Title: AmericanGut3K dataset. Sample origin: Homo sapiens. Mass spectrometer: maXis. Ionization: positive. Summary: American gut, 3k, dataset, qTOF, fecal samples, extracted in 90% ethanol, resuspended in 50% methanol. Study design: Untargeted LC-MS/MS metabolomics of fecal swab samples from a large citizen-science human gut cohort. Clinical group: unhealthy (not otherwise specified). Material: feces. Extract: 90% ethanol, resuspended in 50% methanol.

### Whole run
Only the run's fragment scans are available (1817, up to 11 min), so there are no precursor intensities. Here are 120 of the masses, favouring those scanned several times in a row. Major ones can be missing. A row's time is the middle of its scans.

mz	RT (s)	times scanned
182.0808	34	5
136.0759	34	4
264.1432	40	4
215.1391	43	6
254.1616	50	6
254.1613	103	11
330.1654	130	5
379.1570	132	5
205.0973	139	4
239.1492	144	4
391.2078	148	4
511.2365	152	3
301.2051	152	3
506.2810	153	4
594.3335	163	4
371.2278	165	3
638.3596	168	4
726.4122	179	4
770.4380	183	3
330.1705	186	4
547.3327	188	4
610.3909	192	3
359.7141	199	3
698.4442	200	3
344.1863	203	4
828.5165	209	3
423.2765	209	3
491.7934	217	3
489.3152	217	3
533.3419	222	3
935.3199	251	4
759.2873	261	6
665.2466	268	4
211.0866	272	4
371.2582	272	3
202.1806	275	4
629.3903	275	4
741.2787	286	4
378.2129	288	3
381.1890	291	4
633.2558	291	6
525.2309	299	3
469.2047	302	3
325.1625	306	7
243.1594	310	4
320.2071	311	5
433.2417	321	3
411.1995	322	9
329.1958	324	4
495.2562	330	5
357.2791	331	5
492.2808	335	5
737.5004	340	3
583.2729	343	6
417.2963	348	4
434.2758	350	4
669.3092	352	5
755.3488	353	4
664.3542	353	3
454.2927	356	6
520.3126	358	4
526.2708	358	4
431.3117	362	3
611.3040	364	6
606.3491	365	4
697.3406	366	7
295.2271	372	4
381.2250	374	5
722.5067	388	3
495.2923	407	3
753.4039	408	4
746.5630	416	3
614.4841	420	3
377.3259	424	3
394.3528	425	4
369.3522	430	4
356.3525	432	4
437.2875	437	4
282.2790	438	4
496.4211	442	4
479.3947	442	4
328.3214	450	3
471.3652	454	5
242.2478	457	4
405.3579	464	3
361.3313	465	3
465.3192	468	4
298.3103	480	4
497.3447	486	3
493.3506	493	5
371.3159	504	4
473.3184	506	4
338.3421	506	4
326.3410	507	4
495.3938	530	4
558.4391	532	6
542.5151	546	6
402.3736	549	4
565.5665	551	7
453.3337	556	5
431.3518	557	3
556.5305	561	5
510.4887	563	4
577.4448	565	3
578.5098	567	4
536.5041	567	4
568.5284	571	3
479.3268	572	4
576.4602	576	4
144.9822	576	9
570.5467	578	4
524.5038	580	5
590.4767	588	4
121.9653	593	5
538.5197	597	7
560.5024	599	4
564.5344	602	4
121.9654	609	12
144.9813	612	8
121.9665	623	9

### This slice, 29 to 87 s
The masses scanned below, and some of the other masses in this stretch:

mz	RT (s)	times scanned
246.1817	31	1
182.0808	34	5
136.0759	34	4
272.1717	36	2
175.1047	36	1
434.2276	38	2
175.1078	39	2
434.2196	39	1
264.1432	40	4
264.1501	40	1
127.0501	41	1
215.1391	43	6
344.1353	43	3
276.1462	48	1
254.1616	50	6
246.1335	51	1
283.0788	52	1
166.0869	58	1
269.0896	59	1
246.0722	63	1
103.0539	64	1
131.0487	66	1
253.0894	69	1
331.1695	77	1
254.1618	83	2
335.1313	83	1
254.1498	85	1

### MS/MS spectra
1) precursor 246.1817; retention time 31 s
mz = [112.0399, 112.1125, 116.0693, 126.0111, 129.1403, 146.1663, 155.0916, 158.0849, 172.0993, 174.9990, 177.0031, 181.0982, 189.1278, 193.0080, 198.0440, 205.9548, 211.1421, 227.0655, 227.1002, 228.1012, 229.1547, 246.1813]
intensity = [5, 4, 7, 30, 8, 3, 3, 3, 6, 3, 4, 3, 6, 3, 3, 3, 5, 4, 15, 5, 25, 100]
Precursor loses NH3 to 229.1547. No confident formula. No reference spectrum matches.

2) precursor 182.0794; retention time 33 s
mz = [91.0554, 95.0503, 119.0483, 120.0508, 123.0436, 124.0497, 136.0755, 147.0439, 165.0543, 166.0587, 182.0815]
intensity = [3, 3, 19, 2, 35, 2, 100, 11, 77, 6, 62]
Low-mass fragments fit 136.0755 C8H10NO+, 123.0436 C7H7O2+. No confident formula. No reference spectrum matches.

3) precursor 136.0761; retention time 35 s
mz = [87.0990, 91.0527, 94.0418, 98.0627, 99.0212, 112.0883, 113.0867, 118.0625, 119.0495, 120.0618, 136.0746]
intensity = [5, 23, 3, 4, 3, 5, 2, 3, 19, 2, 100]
Ion formula C8H10NO+; adduct and structure open. A better scan would help confirm this.

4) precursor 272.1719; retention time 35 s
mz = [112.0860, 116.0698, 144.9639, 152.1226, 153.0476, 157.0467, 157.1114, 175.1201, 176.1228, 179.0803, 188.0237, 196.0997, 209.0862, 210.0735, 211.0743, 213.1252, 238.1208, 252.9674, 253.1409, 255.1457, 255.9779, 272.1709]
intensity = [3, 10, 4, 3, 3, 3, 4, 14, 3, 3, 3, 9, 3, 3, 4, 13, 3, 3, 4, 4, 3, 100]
Tentative composition C11H22N5O3+. Another ion of the same compound would help confirm this.

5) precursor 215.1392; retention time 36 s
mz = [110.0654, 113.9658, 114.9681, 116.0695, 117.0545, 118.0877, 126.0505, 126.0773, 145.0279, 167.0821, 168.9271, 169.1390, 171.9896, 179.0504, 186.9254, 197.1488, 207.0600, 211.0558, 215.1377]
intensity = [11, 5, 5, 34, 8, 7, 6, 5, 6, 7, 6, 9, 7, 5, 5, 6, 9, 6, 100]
Ion formula C10H19N2O3+; adduct and structure open. A better scan would help confirm this.

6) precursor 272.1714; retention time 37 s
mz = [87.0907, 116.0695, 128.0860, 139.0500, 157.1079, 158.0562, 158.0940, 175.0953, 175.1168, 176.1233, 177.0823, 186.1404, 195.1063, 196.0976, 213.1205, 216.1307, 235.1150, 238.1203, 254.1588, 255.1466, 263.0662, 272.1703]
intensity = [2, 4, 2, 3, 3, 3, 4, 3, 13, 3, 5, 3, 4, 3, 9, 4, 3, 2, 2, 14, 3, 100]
Tentative composition C11H22N5O3+. Another ion of the same compound would help confirm this.

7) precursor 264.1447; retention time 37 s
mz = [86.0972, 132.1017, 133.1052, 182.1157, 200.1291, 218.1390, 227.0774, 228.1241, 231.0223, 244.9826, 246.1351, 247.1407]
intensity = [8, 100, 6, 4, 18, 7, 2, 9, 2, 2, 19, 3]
Likely formula C11H21NO6 ([M+H]+, ion C11H22NO6+). Confidence 0.85. Class: Carboxylic acids and derivatives. A better scan would help confirm this.
Peak formulas, by exact mass: 86.0972 = C5H12N+; 132.1017 = C6H14NO2+; 218.1390 = C10H20NO4+
Chance of each structure for C11H21NO6 [M+H]+: CC(C)CC(NCC(=O)C(O)C(O)CO)C(=O)O (0.16); CC(C)CC(NCC1(O)OCC(O)C1O)C(=O)O (in silico) (0.04); none of these (0.80)

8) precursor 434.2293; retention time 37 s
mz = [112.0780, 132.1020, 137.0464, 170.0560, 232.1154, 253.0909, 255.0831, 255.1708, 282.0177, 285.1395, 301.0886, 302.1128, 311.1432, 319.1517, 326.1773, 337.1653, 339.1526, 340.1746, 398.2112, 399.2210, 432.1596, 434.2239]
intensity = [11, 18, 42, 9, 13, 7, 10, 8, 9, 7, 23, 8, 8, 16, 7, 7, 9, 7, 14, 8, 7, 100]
Low-mass fragments fit 170.0560 C6H8N3O3+, 132.1020 C6H14NO2+. No confident formula. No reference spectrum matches.

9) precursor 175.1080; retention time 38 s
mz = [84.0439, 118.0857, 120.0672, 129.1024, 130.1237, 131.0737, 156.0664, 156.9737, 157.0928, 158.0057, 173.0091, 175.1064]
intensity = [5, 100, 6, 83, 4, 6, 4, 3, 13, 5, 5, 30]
Tentatively Gly-Val, CC(C)C(NC(=O)CN)C(=O)O or a related isomer (C7H14N2O3, [M+H]+). Confidence 0.60. Class: Carboxylic acids and derivatives.
Peak formulas, by exact mass: 84.0439 = C4H6NO+; 118.0857 = C5H12NO2+; 129.1024 = C6H13N2O+; 175.1064 = C7H15N2O3+ (precursor)

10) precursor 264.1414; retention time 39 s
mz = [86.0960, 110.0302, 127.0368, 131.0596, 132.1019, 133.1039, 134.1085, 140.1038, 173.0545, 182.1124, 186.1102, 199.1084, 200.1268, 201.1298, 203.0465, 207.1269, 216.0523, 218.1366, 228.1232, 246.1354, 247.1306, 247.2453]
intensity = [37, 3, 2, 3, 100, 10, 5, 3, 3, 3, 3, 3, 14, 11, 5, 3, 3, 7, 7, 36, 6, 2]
Low-mass fragments fit 86.0960 C5H12N+. No confident formula. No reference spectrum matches.

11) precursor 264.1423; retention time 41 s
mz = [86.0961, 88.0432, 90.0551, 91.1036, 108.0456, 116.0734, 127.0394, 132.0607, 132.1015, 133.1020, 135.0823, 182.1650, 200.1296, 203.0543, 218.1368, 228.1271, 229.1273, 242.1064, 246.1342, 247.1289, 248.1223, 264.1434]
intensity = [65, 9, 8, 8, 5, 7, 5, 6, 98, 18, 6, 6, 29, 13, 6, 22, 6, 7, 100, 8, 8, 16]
Low-mass fragments fit 132.1015 C6H14NO2+, 86.0961 C5H12N+. No confident formula. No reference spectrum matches.

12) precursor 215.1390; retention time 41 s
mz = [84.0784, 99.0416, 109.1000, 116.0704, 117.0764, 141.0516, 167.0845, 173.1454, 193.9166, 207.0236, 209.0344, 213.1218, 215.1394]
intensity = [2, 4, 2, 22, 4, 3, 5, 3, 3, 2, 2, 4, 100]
Likely formula C10H18N2O3 ([M+H]+, ion C10H19N2O3+).

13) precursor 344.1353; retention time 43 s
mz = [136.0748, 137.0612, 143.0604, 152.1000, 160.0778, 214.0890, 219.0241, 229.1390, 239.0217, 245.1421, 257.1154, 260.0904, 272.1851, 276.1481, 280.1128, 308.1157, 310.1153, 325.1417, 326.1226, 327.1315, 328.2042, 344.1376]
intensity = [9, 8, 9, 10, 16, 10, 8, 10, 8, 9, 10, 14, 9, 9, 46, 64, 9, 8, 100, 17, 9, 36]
Tentative composition C15H22NO8+. A better scan would help confirm this.

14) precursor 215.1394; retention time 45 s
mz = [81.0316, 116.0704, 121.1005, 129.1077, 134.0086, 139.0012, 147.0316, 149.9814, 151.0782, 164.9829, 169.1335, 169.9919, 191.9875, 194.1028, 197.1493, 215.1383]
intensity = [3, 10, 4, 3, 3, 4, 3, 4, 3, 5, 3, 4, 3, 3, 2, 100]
Ion formula C10H19N2O3+; adduct and structure open. A better scan would help confirm this.

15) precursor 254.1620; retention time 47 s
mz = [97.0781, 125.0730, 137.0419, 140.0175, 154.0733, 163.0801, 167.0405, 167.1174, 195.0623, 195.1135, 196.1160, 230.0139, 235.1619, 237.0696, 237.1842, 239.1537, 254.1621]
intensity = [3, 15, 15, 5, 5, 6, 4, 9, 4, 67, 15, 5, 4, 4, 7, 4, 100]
Tentative composition C11H20N5O2+. A better scan would help confirm this. Confidence 0.73.
Peak formulas, by exact mass: 167.1174 = C9H15N2O+; 195.1135 = C10H15N2O2+; 254.1621 = C11H20N5O2+ (precursor)
Chance of each structure for C11H19N5O2 [M+H]+: Verpacamide A, NC(N)=NCCCC1NC(=O)C2CCCN2C1=O (0.29); none of these (0.71)

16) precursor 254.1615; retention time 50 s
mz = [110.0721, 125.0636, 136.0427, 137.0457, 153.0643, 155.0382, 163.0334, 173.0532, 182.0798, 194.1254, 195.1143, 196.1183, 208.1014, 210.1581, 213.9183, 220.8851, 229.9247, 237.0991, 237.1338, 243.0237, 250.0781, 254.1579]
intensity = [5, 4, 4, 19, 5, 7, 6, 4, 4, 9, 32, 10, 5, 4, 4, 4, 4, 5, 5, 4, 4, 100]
Precursor loses NH3 to 237.1338. Low-mass fragments fit 137.0457 C5H5N4O+. No confident formula. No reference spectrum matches.

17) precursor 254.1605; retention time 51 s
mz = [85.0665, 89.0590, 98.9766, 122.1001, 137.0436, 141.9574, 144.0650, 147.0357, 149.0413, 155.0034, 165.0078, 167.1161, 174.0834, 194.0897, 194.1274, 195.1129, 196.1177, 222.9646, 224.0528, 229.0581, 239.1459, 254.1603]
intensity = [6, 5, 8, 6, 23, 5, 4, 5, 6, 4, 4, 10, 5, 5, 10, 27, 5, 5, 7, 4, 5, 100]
Tentative composition C11H20N5O2+. A better scan would help confirm this.

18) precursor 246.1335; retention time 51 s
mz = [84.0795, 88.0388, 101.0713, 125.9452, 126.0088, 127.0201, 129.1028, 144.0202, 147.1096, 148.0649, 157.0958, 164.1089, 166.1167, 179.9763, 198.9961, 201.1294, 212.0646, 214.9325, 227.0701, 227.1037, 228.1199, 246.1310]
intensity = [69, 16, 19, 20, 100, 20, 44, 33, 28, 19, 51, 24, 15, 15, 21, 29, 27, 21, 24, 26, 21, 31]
Ion formula C11H20NO5+; adduct and structure open. A better scan would help confirm this.

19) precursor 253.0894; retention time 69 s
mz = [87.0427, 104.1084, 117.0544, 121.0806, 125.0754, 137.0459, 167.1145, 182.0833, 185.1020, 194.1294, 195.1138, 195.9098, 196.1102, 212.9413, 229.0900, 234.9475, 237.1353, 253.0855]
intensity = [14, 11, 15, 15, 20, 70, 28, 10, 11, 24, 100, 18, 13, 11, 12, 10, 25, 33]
Low-mass fragments fit 117.0544 C5H9O3+. No confident formula. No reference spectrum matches.

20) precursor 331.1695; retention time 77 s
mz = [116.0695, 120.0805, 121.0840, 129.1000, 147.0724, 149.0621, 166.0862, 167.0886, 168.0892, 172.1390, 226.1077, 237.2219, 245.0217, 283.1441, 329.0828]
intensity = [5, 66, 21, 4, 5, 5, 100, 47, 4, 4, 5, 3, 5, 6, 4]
Possibly a dimer of the ion at 166.0862. Low-mass fragments fit 166.0862 C9H12NO2+, 120.0805 C8H10N+. No confident formula. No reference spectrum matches.

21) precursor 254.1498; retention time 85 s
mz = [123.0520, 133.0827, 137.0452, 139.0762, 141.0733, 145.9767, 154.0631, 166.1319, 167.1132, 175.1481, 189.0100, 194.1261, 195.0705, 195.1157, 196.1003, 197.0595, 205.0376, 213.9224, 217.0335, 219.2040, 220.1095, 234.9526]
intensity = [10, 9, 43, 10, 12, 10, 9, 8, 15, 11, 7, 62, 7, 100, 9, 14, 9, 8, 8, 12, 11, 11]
Ion formula C12H20N3O3+; adduct and structure open. A better scan would help confirm this.

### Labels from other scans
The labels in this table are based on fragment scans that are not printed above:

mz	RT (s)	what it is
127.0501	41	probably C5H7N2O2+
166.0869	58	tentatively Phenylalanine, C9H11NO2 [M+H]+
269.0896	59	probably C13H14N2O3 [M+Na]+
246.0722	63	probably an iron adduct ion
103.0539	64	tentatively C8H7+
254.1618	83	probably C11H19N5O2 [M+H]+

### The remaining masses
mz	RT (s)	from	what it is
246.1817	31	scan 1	unknown
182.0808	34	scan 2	unknown
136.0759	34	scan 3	probably C8H10NO+
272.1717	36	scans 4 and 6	tentatively C11H22N5O3+
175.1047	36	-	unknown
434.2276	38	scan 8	unknown
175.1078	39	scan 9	tentatively Gly-Val or an isomer, C7H14N2O3 [M+H]+
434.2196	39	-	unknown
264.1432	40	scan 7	probably C11H21NO6 [M+H]+
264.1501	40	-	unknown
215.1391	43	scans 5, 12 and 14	probably C10H18N2O3 [M+H]+
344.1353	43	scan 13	tentatively C15H22NO8+
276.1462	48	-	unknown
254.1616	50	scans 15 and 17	tentatively C11H20N5O2+
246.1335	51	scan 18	probably C11H20NO5+
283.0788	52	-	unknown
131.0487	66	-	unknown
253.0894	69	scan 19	unknown
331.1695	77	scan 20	unknown
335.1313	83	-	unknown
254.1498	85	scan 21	probably C12H20N3O3+